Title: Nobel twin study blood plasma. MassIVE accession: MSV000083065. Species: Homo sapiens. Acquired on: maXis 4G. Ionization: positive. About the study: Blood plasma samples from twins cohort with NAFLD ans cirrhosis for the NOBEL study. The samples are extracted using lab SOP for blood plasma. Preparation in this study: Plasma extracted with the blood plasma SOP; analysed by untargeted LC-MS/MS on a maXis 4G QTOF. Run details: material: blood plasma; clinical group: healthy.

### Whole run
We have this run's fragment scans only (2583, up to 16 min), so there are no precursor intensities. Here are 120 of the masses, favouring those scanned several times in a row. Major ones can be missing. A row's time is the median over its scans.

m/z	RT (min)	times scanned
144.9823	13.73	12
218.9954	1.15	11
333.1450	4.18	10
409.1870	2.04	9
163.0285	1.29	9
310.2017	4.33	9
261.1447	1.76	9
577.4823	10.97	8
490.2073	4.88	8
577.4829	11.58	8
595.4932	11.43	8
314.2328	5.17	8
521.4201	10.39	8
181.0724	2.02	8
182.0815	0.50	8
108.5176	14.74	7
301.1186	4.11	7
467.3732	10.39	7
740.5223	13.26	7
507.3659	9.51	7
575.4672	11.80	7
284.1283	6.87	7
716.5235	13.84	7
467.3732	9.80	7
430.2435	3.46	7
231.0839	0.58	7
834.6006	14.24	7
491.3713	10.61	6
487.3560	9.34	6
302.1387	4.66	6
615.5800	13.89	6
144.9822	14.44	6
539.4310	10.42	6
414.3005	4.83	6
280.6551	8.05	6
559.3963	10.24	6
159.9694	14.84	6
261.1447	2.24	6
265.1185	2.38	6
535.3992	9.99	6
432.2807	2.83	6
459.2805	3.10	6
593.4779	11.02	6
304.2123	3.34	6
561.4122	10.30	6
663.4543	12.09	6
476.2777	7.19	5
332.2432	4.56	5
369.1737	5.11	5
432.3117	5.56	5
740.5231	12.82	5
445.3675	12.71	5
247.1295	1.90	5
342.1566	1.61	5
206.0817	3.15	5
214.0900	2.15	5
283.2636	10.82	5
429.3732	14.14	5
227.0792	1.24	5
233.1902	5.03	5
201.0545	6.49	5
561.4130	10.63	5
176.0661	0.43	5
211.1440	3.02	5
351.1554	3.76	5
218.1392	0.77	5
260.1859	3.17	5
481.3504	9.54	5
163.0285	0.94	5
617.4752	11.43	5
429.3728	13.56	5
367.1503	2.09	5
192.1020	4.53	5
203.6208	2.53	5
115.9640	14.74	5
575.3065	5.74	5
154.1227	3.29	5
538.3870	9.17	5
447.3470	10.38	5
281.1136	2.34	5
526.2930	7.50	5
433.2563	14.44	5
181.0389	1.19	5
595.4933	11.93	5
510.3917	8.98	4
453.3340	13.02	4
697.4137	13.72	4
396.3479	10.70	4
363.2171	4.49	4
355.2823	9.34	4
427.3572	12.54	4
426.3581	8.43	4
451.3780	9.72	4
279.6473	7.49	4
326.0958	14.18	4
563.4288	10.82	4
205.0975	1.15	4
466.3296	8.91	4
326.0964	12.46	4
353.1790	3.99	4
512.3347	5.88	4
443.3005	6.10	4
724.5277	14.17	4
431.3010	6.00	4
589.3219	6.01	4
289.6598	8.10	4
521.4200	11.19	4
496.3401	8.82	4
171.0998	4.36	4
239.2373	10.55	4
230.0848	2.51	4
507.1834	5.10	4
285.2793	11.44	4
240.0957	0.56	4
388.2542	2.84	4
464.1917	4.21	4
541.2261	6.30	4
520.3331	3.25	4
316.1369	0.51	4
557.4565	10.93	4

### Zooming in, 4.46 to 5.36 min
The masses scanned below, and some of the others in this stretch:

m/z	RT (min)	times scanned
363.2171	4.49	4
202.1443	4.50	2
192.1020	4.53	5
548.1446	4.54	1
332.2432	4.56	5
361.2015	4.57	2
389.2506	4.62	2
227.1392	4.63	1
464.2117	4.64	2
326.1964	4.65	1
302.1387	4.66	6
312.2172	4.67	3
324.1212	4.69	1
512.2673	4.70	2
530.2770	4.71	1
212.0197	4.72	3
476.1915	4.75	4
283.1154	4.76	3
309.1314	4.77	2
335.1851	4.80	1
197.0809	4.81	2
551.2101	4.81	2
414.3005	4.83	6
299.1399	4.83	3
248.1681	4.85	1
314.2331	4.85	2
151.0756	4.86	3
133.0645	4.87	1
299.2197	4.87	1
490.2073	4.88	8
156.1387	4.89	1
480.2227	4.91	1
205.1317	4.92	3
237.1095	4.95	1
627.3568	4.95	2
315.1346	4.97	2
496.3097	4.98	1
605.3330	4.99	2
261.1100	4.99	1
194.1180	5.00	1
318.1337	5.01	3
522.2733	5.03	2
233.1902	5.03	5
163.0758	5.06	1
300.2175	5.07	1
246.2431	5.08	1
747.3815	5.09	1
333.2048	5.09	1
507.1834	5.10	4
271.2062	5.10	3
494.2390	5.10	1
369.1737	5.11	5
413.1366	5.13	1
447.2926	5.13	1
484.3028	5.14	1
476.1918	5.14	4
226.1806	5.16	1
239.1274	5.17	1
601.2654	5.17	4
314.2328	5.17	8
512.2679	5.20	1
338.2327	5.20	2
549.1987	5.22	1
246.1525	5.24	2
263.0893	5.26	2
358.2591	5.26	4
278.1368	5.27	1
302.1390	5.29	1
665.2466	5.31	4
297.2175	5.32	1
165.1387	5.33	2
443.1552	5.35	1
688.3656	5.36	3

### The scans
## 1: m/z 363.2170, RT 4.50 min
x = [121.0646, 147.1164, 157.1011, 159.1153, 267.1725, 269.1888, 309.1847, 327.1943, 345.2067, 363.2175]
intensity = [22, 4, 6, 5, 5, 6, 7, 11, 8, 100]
Hydrocortisone, C21H30O5, [M+H]+, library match (level 2). SMILES CC12CCC(=O)C=C1CCC1C2C(O)CC2(C)C1CCC2(O)C(=O)CO. Compound class: Lipids and lipid-like molecules / Steroids and steroid derivatives.
Peaks: 121.0646 C8H9O+; 147.1164 C11H15+; 157.1011 C12H13+; 309.1847 C21H25O2+; 345.2067 C21H29O4+; 363.2175 precursor

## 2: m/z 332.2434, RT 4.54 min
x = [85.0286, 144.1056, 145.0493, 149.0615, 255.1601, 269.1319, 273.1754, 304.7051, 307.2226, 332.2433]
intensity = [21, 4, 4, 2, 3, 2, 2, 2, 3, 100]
Ion formula C17H34NO5+; adduct and structure open. Confidence 0.96. Likely class: Fatty Acyls.
Peaks: 85.0286 C4H5O2+; 145.0493 C6H9O4+; 255.1601 C14H23O4+; 332.2433 precursor

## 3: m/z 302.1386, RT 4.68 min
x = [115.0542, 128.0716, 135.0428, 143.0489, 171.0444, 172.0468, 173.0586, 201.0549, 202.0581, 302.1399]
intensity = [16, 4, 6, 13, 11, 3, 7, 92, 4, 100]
Ion formula C17H20NO4+; adduct and structure open. Confidence 1.00. Likely class: Benzodioxoles.
Peaks: 115.0542 C9H7+; 128.0716 C6H10NO2+; 143.0489 C10H7O+; 171.0444 C11H7O2+; 201.0549 C12H9O3+; 302.1399 precursor

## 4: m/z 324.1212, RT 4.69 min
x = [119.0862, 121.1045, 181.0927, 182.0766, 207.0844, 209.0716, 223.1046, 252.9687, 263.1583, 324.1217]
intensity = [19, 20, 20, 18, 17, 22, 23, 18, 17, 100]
Ion formula C17H19NNaO4+; adduct and structure open. Another ion of the same compound would help confirm this. Much of the strong signal is not assigned to this ion.

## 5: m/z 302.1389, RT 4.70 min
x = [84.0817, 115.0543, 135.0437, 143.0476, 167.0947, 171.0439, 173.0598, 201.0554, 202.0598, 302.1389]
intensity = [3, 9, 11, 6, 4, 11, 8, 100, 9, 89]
Ion formula C17H20NO4+; adduct and structure open. Confidence 1.00. Likely class: Benzodioxoles.
Peaks: 115.0543 C9H7+; 135.0437 C8H7O2+; 171.0439 C11H7O2+; 173.0598 C11H9O2+; 201.0554 C12H9O3+; 302.1389 precursor

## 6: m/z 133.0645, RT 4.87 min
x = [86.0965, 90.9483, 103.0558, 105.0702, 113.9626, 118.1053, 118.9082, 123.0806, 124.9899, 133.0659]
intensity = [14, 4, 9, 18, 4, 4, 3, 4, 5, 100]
Neutral losses: CO to 105.0702. Small ions: 105.0702 C8H9+, 86.0965 C5H12N+. Commonly read as 86.0965 (leucine or isoleucine immonium), though other structures fit. Formula: undetermined. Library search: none.

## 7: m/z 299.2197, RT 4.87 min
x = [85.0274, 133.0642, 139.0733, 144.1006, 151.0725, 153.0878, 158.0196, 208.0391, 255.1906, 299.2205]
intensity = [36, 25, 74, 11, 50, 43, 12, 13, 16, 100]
Formula: undetermined. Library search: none.

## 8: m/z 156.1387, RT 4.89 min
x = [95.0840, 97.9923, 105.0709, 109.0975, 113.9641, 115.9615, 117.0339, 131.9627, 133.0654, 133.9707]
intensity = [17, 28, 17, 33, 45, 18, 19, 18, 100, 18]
Best ion formula, uncertain: C9H18NO+. Possibly formed in the source. Much of the strong signal is not assigned to this ion.

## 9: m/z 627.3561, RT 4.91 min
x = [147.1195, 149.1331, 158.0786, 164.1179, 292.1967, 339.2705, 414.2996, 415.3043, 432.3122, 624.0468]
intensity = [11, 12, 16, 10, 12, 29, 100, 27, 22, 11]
Ion C32H52NO11+, likely [M+H]+ of C32H51NO11; structure open. What was isolated is the M+1 isotope of that ion. Confidence 0.75.

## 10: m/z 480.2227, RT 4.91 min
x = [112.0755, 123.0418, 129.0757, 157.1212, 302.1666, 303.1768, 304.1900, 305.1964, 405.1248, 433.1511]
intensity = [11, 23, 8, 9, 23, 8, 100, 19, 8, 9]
Best ion formula, uncertain: C24H34NO9+. Confidence 0.89.
Peaks: 112.0755 C6H10NO+; 302.1666 C22H22O+•; 304.1900 C18H26NO3+; 305.1964 C15H29O6+

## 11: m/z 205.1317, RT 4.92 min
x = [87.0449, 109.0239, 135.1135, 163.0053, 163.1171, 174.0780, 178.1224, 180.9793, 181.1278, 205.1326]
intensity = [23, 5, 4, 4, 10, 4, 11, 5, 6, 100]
Best ion formula, uncertain: C10H18N2NaO+. A better scan would help confirm this.

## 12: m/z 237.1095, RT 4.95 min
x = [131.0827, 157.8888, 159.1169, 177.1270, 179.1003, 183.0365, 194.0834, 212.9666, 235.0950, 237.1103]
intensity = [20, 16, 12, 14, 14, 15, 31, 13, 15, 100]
Formula: undetermined. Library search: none.

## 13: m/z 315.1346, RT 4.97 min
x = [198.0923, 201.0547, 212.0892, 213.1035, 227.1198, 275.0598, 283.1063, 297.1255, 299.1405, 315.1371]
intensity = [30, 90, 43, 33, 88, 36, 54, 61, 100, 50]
Best ion formula, uncertain: C17H19N2O4+.

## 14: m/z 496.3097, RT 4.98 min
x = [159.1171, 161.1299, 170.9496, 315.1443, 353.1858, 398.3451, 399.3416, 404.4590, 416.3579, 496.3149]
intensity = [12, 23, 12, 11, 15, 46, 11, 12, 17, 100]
Small ions: 159.1171 C12H15+. Formula: undetermined. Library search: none.

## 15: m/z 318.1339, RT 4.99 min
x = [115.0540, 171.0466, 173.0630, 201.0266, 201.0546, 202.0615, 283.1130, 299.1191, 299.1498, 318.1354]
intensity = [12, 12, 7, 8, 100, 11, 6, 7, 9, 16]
Ion formula C17H20NO5+; adduct and structure open. Confidence 0.96.
Peaks: 115.0540 C9H7+; 201.0546 C12H9O3+; 318.1354 precursor

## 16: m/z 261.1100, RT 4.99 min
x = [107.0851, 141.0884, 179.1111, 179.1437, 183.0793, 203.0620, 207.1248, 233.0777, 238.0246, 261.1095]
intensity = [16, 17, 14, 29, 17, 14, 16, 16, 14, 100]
Best ion formula, uncertain: C13H18NaO4+. A better scan would help confirm this. Much of the strong signal is not assigned to this ion.

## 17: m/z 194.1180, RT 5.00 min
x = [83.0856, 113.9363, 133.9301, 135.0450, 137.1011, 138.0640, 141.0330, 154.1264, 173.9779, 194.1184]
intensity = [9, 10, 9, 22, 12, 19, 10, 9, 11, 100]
Best ion formula, uncertain: C11H16NO2+.

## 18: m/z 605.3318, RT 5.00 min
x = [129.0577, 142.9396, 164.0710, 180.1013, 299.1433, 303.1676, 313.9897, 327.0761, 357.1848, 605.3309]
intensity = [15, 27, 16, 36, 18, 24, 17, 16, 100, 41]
Best ion formula, uncertain: C34H45N4O6+. A better scan would help confirm this. Confidence 0.55.
Peaks: 129.0577 C9H7N+•; 164.0710 C9H10NO2+; 180.1013 C10H14NO2+; 299.1433 C22H19O+; 327.0761 C20H11N2O3+; 357.1848 C25H25O2+

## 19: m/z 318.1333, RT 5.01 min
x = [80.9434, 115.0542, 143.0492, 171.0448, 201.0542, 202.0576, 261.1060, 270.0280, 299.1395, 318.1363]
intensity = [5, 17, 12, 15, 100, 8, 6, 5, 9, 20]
Ion formula C17H20NO5+; adduct and structure open. Confidence 0.96.
Peaks: 115.0542 C9H7+; 143.0492 C10H7O+; 171.0448 C11H7O2+; 201.0542 C12H9O3+; 318.1363 precursor

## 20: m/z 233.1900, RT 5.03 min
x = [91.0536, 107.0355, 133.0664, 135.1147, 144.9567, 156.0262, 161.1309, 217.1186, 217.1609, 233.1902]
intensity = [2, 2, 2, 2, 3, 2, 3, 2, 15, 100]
Best ion formula, uncertain: C16H25O+.

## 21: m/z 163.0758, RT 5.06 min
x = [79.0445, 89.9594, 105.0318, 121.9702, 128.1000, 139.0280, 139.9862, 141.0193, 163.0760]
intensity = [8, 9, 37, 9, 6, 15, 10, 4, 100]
Ion formula C10H11O2+; adduct and structure open. A better scan would help confirm this.

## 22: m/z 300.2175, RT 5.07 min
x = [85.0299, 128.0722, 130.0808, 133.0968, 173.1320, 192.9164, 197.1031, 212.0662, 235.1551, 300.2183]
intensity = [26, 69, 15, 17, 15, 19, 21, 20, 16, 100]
Ion formula C16H30NO4+; adduct and structure open. A better scan would help confirm this.

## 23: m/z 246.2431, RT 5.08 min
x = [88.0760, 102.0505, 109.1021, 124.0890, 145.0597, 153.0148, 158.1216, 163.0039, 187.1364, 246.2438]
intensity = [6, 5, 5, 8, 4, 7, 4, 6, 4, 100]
Best ion formula, uncertain: C14H32NO2+.

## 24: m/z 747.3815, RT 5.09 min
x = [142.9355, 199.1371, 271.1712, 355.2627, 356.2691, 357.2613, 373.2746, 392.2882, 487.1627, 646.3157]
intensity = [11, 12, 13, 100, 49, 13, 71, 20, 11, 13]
Ion C36H59O16+, likely [M+H]+ of C36H58O16; structure open. Confidence 0.76. Likely class: Steroids and steroid derivatives.
Peaks: 355.2627 C24H35O2+; 373.2746 C24H37O3+

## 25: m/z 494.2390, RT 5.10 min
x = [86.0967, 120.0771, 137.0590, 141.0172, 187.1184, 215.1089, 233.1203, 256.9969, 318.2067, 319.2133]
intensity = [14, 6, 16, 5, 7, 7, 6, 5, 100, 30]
Best ion formula, uncertain: C25H36NO9+. Confidence 0.79.
Peaks: 86.0967 C5H12N+; 137.0590 C8H9O2+; 318.2067 C19H28NO3+

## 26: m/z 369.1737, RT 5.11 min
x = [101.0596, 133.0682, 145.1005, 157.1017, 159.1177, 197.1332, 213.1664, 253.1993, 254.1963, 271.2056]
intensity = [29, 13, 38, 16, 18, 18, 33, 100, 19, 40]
Ion formula C19H29O5S+; adduct and structure open. Confidence 0.99. Likely class: Steroids and steroid derivatives.
Chance of each structure for C19H28O5S [M+H]+: 26% dehydroepiandrosterone sulfate, CC12CCC3C(CC=C4CC(OS(=O)(=O)O)CCC43C)C1CCC2=O; 74% something else
Peaks: 101.0596 C5H9O2+; 133.0682 C6H13OS+; 145.1005 C11H13+; 157.1017 C12H13+; 159.1177 C12H15+; 197.1332 C15H17+; 253.1993 C16H29S+; 271.2056 C19H27O+

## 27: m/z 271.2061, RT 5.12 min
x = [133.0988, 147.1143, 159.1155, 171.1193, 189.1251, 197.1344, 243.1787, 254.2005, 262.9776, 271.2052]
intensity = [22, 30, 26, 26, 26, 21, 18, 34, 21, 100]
Ion formula C19H27O+; adduct and structure open. A better scan would help confirm this. Much of the strong signal is not assigned to this ion.

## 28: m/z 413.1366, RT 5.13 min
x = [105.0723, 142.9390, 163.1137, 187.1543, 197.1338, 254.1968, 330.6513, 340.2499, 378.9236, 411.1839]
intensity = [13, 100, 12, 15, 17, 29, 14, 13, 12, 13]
Formula: undetermined. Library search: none.

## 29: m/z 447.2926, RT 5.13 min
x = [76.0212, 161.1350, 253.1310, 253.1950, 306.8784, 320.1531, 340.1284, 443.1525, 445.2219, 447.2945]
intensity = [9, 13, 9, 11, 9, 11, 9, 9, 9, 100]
Formula: undetermined. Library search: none.

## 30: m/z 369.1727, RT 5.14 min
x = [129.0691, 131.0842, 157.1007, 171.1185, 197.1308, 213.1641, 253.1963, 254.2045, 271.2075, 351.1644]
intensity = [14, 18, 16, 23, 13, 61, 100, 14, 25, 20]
Ion formula C19H29O5S+; adduct and structure open.

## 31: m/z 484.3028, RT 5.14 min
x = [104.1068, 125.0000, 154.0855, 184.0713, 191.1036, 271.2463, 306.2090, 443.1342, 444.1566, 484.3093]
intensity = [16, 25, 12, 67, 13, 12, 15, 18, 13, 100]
Small ions: 104.1068 C5H14NO+. Commonly read as 104.1068 (choline), though other structures fit. Formula: undetermined. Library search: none.

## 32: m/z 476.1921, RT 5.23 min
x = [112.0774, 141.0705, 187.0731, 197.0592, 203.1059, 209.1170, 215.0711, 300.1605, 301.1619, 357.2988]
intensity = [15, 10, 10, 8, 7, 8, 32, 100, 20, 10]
Best ion formula, uncertain: C24H30NO9+. Confidence 0.80.
Peaks: 141.0705 C11H9+; 197.0592 C13H9O2+; 209.1170 C12H17O3+; 215.0711 C13H11O3+; 300.1605 C18H22NO3+

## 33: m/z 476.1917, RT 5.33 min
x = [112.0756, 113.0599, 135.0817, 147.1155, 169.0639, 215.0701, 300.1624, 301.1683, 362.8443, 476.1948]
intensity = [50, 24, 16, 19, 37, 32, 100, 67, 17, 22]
Best ion formula, uncertain: C24H30NO9+. A better scan would help confirm this.

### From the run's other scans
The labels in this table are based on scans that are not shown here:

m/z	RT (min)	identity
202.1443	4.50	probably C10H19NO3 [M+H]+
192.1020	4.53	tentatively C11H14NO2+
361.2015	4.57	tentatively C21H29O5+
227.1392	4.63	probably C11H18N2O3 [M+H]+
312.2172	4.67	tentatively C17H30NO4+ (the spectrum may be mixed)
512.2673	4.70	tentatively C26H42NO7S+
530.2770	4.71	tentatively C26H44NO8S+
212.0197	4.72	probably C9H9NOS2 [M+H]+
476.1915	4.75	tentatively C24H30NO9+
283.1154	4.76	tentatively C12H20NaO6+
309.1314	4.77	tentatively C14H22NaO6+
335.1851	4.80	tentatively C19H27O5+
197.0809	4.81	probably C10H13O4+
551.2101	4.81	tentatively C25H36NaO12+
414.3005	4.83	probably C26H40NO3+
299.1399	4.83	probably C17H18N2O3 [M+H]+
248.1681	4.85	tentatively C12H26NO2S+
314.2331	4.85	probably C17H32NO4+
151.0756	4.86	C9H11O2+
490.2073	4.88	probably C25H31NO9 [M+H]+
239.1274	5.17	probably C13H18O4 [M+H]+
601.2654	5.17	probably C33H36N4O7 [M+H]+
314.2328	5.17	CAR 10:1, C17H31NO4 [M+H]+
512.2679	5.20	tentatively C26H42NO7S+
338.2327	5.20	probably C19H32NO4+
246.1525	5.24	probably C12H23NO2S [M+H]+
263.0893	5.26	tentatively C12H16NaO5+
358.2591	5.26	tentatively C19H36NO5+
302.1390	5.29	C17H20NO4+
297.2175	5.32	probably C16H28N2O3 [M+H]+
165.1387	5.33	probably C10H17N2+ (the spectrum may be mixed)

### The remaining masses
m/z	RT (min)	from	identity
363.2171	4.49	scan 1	putatively Hydrocortisone, C21H30O5 [M+H]+
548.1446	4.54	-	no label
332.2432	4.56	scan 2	C17H34NO5+
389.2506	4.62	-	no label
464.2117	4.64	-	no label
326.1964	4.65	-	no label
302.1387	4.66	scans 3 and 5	C17H20NO4+
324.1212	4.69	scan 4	probably C17H19NNaO4+ (the spectrum may be mixed)
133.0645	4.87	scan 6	no label
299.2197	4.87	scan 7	no label
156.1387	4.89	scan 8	tentatively C9H18NO+ (the spectrum may be mixed)
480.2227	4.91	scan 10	tentatively C24H34NO9+
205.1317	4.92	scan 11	tentatively C10H18N2NaO+
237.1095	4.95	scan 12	no label
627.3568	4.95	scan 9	perhaps an isotope peak of C32H52NO11+
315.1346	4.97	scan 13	tentatively C17H19N2O4+
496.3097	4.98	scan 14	no label
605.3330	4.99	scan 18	tentatively C34H45N4O6+
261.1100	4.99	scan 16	tentatively C13H18NaO4+ (the spectrum may be mixed)
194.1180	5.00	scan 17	tentatively C11H16NO2+
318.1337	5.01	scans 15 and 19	C17H20NO5+
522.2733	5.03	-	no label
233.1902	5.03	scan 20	tentatively C16H25O+
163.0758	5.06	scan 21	probably C10H11O2+
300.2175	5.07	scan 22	probably C16H30NO4+
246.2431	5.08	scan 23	tentatively C14H32NO2+
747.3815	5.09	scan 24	probably C36H58O16 [M+H]+
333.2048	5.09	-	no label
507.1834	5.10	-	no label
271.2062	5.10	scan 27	probably C19H27O+ (the spectrum may be mixed)
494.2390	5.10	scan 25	tentatively C25H36NO9+
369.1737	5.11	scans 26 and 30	C19H29O5S+
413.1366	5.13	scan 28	no label
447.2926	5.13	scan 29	no label
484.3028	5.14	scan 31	no label
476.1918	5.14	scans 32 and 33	tentatively C24H30NO9+
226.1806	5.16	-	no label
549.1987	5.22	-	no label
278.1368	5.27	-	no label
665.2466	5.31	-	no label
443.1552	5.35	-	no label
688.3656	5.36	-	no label